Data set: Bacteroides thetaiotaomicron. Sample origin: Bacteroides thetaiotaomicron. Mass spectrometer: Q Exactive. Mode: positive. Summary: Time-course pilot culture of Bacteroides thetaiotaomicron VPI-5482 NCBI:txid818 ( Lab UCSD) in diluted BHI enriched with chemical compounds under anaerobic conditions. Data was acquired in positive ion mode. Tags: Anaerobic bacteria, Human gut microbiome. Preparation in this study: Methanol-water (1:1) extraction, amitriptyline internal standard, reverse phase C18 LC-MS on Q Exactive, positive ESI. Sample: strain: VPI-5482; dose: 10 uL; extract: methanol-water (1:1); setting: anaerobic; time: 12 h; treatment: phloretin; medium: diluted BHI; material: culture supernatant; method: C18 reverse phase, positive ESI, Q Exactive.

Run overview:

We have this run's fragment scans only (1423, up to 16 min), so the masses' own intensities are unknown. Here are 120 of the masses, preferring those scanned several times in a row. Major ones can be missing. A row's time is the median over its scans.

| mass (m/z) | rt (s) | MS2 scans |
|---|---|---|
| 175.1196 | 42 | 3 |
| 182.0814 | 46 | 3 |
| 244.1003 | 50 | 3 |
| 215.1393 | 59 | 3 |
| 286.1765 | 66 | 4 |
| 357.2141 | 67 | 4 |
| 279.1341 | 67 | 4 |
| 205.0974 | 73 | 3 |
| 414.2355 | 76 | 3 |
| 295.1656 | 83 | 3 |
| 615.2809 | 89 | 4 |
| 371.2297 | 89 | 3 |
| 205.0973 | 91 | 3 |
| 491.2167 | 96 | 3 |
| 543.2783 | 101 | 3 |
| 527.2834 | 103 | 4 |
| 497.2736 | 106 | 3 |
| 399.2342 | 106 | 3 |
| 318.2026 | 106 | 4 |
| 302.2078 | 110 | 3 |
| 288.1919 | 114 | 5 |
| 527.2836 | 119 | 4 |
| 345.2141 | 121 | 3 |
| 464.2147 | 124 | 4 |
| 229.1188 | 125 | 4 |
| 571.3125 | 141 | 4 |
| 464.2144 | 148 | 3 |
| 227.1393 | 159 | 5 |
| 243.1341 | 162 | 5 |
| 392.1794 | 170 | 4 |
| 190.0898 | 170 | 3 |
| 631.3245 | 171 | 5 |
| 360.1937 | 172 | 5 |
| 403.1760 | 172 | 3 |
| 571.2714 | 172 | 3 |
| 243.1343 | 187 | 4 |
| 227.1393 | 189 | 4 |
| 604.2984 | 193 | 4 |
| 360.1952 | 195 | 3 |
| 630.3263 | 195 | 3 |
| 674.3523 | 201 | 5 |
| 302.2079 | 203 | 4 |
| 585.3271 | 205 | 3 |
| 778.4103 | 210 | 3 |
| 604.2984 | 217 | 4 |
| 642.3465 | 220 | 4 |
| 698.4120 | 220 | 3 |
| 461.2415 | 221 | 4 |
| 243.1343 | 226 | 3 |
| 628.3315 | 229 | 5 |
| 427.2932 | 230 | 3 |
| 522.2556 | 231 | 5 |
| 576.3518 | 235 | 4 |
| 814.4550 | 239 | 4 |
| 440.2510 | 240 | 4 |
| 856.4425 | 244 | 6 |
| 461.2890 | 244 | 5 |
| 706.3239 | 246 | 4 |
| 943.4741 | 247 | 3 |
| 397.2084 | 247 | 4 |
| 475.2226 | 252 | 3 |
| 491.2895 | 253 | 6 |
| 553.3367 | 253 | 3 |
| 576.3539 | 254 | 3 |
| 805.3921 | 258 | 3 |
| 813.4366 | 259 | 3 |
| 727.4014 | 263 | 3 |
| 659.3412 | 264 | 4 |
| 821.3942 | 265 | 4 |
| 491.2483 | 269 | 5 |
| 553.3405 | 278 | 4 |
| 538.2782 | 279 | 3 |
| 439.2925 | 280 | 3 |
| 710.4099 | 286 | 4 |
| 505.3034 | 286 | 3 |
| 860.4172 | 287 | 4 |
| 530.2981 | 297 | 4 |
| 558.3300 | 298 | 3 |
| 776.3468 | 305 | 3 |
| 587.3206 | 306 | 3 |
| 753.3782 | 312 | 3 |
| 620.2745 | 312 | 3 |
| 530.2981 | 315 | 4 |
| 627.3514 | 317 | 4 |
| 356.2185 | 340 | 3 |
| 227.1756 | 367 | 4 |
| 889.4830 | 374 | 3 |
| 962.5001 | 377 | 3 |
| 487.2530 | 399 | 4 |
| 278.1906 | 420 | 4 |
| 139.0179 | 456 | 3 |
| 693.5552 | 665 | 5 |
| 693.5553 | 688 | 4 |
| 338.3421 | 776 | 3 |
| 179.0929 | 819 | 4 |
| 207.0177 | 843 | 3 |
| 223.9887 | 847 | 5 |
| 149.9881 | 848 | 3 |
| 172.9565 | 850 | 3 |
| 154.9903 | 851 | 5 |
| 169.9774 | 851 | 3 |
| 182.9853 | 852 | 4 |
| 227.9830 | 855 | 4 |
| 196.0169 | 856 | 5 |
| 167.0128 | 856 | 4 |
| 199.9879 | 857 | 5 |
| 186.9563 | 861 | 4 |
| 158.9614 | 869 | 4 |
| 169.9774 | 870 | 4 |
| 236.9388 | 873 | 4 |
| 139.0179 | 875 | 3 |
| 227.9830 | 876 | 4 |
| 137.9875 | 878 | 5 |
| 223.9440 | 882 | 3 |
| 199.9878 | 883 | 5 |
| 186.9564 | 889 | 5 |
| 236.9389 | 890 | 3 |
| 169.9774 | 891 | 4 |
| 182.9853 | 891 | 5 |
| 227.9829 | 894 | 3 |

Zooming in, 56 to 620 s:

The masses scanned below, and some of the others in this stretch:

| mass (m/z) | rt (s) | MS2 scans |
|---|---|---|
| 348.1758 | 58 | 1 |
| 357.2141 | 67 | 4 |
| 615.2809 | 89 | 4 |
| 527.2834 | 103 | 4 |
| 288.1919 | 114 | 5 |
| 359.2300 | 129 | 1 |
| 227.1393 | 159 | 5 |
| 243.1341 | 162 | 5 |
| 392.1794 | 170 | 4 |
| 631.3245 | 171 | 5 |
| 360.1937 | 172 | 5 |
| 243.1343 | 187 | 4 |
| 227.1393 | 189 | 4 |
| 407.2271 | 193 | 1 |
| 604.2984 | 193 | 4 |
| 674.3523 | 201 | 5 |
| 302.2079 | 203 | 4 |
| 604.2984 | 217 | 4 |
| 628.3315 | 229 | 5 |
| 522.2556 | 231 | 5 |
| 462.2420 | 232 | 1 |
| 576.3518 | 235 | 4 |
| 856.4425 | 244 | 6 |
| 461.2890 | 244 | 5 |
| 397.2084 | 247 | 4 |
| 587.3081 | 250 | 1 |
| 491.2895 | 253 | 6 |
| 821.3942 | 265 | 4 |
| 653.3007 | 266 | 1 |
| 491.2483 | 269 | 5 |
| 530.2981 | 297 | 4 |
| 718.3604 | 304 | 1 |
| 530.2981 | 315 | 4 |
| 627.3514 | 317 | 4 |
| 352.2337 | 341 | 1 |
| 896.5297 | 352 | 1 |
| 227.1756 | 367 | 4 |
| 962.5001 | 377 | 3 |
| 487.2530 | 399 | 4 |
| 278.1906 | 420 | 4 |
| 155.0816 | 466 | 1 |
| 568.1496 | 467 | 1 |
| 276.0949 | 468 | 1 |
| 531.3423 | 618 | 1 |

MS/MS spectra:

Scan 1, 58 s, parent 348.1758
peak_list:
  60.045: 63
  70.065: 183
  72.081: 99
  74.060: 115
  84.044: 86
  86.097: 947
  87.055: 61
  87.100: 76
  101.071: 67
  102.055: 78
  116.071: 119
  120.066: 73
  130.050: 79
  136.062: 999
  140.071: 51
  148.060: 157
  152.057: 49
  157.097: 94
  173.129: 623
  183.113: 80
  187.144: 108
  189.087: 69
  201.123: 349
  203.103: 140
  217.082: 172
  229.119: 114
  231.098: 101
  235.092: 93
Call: Ion C14H26N3O7+, likely [M+H]+ of C14H25N3O7; structure open. Likely class: Polypeptides.
Peak assignments:
- m/z 60.045 C2H6NO+
- m/z 70.065 C4H8N+
- m/z 72.081 C4H10N+
- m/z 74.060 C3H8NO+
- m/z 84.044 C4H6NO+
- m/z 86.097 C5H12N+
- m/z 87.055 C3H7N2O+
- m/z 101.071 C4H9N2O+
- m/z 102.055 C4H8NO2+
- m/z 116.071 C5H10NO2+
- m/z 120.066 C4H10NO3+
- m/z 130.050 C5H8NO3+
- m/z 140.071 C7H10NO2+
- m/z 148.060 C5H10NO4+
- m/z 157.097 C7H13N2O2+ loss of C7H13NO5
- m/z 173.129 C8H17N2O2+ loss of C6H9NO5
- m/z 183.113 C9H15N2O2+ loss of C5H11NO5
- m/z 187.144 C9H19N2O2+ loss of C5H7NO5
- m/z 189.087 C7H13N2O4+ loss of C7H13NO3
- m/z 201.123 C9H17N2O3+ loss of C5H9NO4
- m/z 203.103 C8H15N2O4+ loss of C6H11NO3
- m/z 217.082 C8H13N2O5+ loss of C6H13NO2
- m/z 229.119 C10H17N2O4+ loss of C4H9NO3
- m/z 231.098 C9H15N2O5+ loss of C5H11NO2
- m/z 235.092 C8H15N2O6+ loss of C6H11NO
Possible structures for C14H25N3O7 [M+H]+ (probability):
- Leu-Ser-Glu, CC(C)CC(N)C(=O)NC(CO)C(=O)NC(CCC(=O)O)C(=O)O 0.14
- not listed 0.86

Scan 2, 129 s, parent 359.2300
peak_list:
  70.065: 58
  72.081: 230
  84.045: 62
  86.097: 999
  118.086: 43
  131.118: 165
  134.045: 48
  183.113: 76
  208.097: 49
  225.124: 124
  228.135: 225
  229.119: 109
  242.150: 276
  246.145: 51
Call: Tentatively Leu-Gln-Val, CC(C)CC(N)C(=O)NC(CCC(N)=O)C(=O)NC(C(=O)O)C(C)C or a related isomer (C16H30N4O5, [M+H]+).
Peak assignments:
- m/z 70.065 C4H8N+
- m/z 72.081 C4H10N+
- m/z 84.045 C4H6NO+
- m/z 86.097 C5H12N+
- m/z 118.086 C5H12NO2+
- m/z 131.118 C6H15N2O+
- m/z 134.045 C4H8NO4+
- m/z 183.113 C9H15N2O2+ loss of C7H16N2O3
- m/z 225.124 C11H17N2O3+ loss of C5H14N2O2
- m/z 228.135 C10H18N3O3+ loss of C6H13NO2
- m/z 229.119 C10H17N2O4+ loss of C6H14N2O
- m/z 242.150 C11H20N3O3+ loss of C5H11NO2
- m/z 246.145 C10H20N3O4+ loss of C6H11NO
Possible structures for C16H30N4O5 [M+H]+ (probability):
- Leu-Gln-Val, CC(C)CC(N)C(=O)NC(CCC(N)=O)C(=O)NC(C(=O)O)C(C)C 0.07
- Val-Gln-Ile, CCC(C)C(NC(=O)C(CCC(N)=O)NC(=O)C(N)C(C)C)C(=O)O 0.05
- Val-Gln-Leu, CC(C)CC(NC(=O)C(CCC(N)=O)NC(=O)C(N)C(C)C)C(=O)O 0.04
- not listed 0.84

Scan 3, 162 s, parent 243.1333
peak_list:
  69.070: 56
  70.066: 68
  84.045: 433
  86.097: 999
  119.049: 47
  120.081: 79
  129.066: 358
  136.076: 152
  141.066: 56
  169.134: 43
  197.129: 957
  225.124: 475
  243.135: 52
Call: Ion C11H19N2O4+, likely [M+H]+ of C11H18N2O4; structure open. Likely class: Carboxylic acids and derivatives.
Peak assignments:
- m/z 69.070 C5H9+ loss of C6H10N2O4
- m/z 70.066 C4H8N+ loss of C7H11NO4
- m/z 84.045 C4H6NO+ loss of C7H13NO3
- m/z 86.097 C5H12N+ loss of C6H7NO4
- m/z 119.049 C8H7O+
- m/z 120.081 C8H10N+ loss of C3H9NO4
- m/z 129.066 C5H9N2O2+ loss of C6H10O2
- m/z 136.076 C8H10NO+ loss of C3H9NO3
- m/z 141.066 C6H9N2O2+ loss of C5H10O2
- m/z 169.134 C9H17N2O+ loss of C2H2O3
- m/z 197.129 C10H17N2O2+ loss of CH2O2
- m/z 225.124 C11H17N2O3+ loss of H2O
- m/z 243.135 C11H19N2O4+ (precursor)
Possible structures for C11H18N2O4 [M+H]+ (probability):
- 3-(5-butan-2-yl-3,6-dioxopiperazin-2-yl)propanoic acid, CCC(C)C1NC(=O)C(CCC(=O)O)NC1=O 0.07
- PyroglutamylIsoleucine, CCC(C)C(NC(=O)C1CCC(=O)N1)C(=O)O 0.06
- Pyroglutamylleucine, CC(C)CC(NC(=O)C1CCC(=O)N1)C(=O)O 0.05
- not listed 0.82

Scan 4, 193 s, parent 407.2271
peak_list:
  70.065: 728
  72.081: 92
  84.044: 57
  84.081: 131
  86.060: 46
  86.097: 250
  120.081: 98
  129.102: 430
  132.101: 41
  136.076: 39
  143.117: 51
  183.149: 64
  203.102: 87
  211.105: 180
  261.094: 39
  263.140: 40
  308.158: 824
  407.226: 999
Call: Ion C18H32N4NaO5+, likely [M+Na]+ of C18H32N4O5; structure open. Likely class: Polypeptides.
Peak assignments:
- m/z 70.065 C4H8N+
- m/z 72.081 C4H10N+
- m/z 84.044 C4H6NO+
- m/z 84.081 C5H10N+
- m/z 86.060 C4H8NO+
- m/z 86.097 C5H12N+
- m/z 120.081 C8H10N+
- m/z 129.102 C6H13N2O+
- m/z 132.101 C6H14NO2+
- m/z 136.076 C8H10NO+
- m/z 143.117 C7H15N2O+
- m/z 183.149 C10H19N2O+
- m/z 203.102 C8H15N2O4+
- m/z 211.105 C8H16N2NaO3+ loss of C10H16N2O2
- m/z 263.140 C14H19N2O3+
- m/z 308.158 C13H23N3NaO4+ loss of C5H9NO
- m/z 407.226 C18H32N4NaO5+ (precursor)

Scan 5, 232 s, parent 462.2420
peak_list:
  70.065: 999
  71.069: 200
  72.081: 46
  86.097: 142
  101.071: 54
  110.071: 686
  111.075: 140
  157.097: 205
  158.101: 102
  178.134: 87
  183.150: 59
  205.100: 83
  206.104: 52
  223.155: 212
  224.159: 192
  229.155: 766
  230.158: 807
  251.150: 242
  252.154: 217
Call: Small ions: 157.097 C7H13N2O2+, 110.071 C5H8N3+, 101.071 C4H9N2O+, 86.097 C5H12N+, 70.065 C4H8N+. Possible markers: 110.071 (histidine immonium), 70.065 (proline immonium). No confident formula. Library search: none.

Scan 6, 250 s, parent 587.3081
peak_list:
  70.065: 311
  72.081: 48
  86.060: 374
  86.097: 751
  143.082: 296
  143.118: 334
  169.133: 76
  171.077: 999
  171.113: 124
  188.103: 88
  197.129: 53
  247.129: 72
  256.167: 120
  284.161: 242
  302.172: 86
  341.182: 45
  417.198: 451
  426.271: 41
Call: Small ions: 171.113 C8H15N2O2+, 171.077 C7H11N2O3+, 169.133 C9H17N2O+, 143.118 C7H15N2O+, 143.082 C6H11N2O2+, 86.097 C5H12N+, 86.060 C4H8NO+, 70.065 C4H8N+. Possible markers: 86.097 (leucine or isoleucine immonium), 70.065 (proline immonium). Candidate ion formulas, none certain: C30H43N4O8+ 0.35. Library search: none.

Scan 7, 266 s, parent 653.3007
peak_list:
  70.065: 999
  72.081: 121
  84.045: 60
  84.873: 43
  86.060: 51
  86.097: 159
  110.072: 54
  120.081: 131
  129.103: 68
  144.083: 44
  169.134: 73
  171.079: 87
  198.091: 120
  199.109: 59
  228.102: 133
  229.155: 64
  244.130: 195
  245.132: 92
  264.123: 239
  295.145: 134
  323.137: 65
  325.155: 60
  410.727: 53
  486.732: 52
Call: Ion C30H45N4O12+, likely [M+H]+ of C30H44N4O12; structure open. A better scan would help confirm this.
Peak assignments:
- m/z 70.065 C4H8N+
- m/z 72.081 C4H10N+
- m/z 84.045 C4H6NO+
- m/z 86.060 C4H8NO+
- m/z 86.097 C5H12N+
- m/z 110.072 C5H8N3+
- m/z 120.081 C8H10N+
- m/z 129.103 C6H13N2O+
- m/z 169.134 C9H17N2O+
- m/z 198.091 C13H12NO+
- m/z 199.109 C9H15N2O3+
- m/z 228.102 C14H14NO2+
- m/z 229.155 C11H21N2O3+
- m/z 264.123 C14H18NO4+
- m/z 325.155 C19H21N2O3+

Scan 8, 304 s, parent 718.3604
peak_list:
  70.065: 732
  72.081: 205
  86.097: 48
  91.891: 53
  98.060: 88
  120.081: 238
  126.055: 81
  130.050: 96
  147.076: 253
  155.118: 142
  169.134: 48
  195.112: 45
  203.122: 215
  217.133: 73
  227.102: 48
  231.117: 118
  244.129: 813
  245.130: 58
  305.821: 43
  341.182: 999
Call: Tentatively CSCCC(NC(=O)C(N)C(C)C)C(=O)NC(Cc1ccccc1)C(=O)N1CCCC1C(=O)N1CCCC1C(=O)NC(CCC(N)=O)C(=O)O or a related isomer (C34H51N7O8S, [M+H]+). Likely class: Polypeptides.
Peak assignments:
- m/z 70.065 C4H8N+
- m/z 72.081 C4H10N+
- m/z 86.097 C5H12N+
- m/z 98.060 C5H8NO+
- m/z 120.081 C8H10N+
- m/z 126.055 C6H8NO2+
- m/z 130.050 C5H8NO3+
- m/z 147.076 C5H11N2O3+
- m/z 155.118 C8H15N2O+
- m/z 169.134 C9H17N2O+
- m/z 195.112 C10H15N2O2+
- m/z 203.122 C9H19N2OS+
- m/z 217.133 C13H17N2O+
- m/z 244.129 C10H18N3O4+
- m/z 245.130 C14H17N2O2+
- m/z 341.182 C15H25N4O5+

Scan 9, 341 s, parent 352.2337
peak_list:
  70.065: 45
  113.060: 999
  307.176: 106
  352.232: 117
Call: Ion C16H34NO7+, likely [M+NH4]+ of C16H30O7; structure open.
Peak assignments:
- m/z 113.060 C6H9O2+
- m/z 307.176 C14H27O7+ loss of C2H7N
- m/z 352.232 C16H34NO7+ (precursor)
Possible structures for C16H30O7 [M+NH4]+ (probability):
- C=C(C)C(=O)OCCOCCOCCOCCOCCOCC 0.50
- not listed 0.50

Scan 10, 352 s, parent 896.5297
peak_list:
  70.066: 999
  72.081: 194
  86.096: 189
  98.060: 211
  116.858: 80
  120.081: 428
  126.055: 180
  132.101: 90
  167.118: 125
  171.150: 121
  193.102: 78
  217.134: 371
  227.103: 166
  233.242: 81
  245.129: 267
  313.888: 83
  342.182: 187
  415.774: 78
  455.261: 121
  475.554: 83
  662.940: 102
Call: Ion C45H70N9O10+, likely [M+H]+ of C45H69N9O10; structure open.
Peak assignments:
- m/z 70.066 C4H8N+
- m/z 72.081 C4H10N+
- m/z 86.096 C5H12N+
- m/z 98.060 C5H8NO+
- m/z 120.081 C8H10N+
- m/z 126.055 C6H8NO2+
- m/z 132.101 C6H14NO2+
- m/z 167.118 C9H15N2O+
- m/z 171.150 C9H19N2O+
- m/z 193.102 C15H13+
- m/z 217.134 C13H17N2O+
- m/z 227.103 C10H15N2O4+
- m/z 245.129 C14H17N2O2+
- m/z 342.182 C19H24N3O3+

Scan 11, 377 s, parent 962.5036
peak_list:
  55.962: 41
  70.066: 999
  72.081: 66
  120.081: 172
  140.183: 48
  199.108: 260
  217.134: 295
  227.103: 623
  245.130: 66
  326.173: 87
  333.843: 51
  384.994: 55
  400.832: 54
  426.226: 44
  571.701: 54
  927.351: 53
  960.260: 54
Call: Ion C48H68N9O12+, likely [M+H]+ of C48H67N9O12; structure open.
Peak assignments:
- m/z 70.066 C4H8N+
- m/z 72.081 C4H10N+
- m/z 120.081 C8H10N+
- m/z 199.108 C9H15N2O3+
- m/z 217.134 C13H17N2O+
- m/z 227.103 C10H15N2O4+
- m/z 326.173 C16H20N7O+
- m/z 426.226 C21H28N7O3+
Possible structures for C48H67N9O12 [M+H]+ (probability):
- CC(NC(=O)C(N)C(C)C)C(=O)N1CCCC1C(=O)NC(Cc1ccccc1)C(=O)N1CCCC1C(=O)NC(CCC(=O)O)C(=O)NC(C(=O)NC(Cc1ccccc1)C(=O)NCC(=O)O)C(C)C (in silico) 0.10
- not listed 0.90

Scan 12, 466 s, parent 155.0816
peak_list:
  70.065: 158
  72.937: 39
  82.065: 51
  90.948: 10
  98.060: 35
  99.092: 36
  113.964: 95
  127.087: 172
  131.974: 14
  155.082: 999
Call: Likely Cyclo-prolylglycine, O=C1NCC(=O)N2CCCC12 or a close isomer (C7H10N2O2, [M+H]+). Likely class: Carboxylic acids and derivatives.
Peak assignments:
- m/z 70.065 C4H8N+ loss of C3H3NO2
- m/z 82.065 C5H8N+ loss of C2H3NO2
- m/z 98.060 C5H8NO+ loss of C2H3NO
- m/z 99.092 C5H11N2+ loss of C2O2
- m/z 127.087 C6H11N2O+ loss of CO
- m/z 155.082 C7H11N2O2+ (precursor)
Possible structures for C7H10N2O2 [M+H]+ (probability):
- Cyclo-prolylglycine, O=C1NCC(=O)N2CCCC12 0.45
- not listed 0.55

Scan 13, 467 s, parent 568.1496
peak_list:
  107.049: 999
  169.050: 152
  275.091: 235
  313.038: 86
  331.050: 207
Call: Small ions: 169.050 C8H9O4+, 107.049 C7H7O+. No confident formula. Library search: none.

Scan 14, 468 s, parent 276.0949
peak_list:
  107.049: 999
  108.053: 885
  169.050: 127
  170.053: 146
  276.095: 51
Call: [M+H]+ of C15H14O5, probably phloretin, O=C(CCc1ccc(O)cc1)c1c(O)cc(O)cc1O. Likely class: Linear 1,3-diarylpropanoids. What was isolated is the M+1 isotope of that ion.

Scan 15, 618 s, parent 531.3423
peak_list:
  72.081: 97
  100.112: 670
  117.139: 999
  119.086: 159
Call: Small ions: 119.086 C9H11+, 117.139 C6H17N2+, 100.112 C6H14N+, 72.081 C4H10N+. Candidate ion formulas, none certain: C30H47N2O6+ 0.17. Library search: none.

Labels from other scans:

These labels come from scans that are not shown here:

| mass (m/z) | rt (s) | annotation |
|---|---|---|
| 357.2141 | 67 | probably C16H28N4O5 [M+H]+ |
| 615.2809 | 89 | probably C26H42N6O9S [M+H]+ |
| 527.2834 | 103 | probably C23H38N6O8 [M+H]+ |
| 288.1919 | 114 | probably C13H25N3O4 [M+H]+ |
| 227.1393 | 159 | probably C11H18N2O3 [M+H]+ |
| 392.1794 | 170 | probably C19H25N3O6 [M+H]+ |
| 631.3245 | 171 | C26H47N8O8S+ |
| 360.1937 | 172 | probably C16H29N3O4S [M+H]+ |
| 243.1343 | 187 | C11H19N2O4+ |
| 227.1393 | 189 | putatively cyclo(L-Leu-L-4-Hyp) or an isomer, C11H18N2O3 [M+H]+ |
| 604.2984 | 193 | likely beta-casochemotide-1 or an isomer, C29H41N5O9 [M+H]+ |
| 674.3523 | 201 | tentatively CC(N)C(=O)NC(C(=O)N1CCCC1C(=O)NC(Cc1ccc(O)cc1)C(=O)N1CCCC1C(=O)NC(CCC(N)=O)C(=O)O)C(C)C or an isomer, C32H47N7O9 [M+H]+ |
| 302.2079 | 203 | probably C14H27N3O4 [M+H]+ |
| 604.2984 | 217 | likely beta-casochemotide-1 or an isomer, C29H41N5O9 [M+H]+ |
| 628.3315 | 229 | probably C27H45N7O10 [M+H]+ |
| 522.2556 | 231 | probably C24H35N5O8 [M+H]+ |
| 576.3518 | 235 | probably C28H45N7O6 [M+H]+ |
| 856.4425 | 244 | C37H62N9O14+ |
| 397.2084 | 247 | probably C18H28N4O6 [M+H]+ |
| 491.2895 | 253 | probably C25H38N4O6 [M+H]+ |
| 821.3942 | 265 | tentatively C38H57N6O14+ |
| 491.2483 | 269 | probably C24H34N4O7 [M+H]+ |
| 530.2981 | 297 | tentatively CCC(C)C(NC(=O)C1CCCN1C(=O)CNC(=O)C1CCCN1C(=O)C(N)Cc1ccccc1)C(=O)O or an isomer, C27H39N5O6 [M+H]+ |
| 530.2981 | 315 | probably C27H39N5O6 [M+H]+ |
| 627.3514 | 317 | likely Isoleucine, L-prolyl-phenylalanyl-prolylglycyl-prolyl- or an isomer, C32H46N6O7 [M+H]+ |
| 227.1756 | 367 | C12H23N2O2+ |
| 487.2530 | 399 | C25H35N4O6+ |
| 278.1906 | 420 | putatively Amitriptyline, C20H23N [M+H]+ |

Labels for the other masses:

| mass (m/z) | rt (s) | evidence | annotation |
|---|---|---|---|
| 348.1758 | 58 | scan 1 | probably C14H25N3O7 [M+H]+ |
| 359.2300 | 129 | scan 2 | tentatively Leu-Gln-Val or an isomer, C16H30N4O5 [M+H]+ |
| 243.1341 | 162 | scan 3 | probably C11H18N2O4 [M+H]+ |
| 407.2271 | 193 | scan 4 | probably C18H32N4O5 [M+Na]+ |
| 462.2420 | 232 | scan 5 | not assigned |
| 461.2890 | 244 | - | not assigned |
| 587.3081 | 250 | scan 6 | not assigned |
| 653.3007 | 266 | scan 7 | probably C30H44N4O12 [M+H]+ |
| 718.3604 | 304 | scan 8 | tentatively CSCCC(NC(=O)C(N)C(C)C)C(=O)NC(Cc1ccccc1)C(=O)N1CCCC1C(=O)N1CCCC1C(=O)NC(CCC(N)=O)C(=O)O or an isomer, C34H51N7O8S [M+H]+ |
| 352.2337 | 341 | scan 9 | probably C16H30O7 [M+NH4]+ |
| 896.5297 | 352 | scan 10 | probably C45H69N9O10 [M+H]+ |
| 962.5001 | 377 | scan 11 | probably C48H67N9O12 [M+H]+ |
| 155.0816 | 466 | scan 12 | likely Cyclo-prolylglycine or an isomer, C7H10N2O2 [M+H]+ |
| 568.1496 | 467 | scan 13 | not assigned |
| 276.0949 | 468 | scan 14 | perhaps an isotope peak of C15H15O5+ |
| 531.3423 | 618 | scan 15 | not assigned |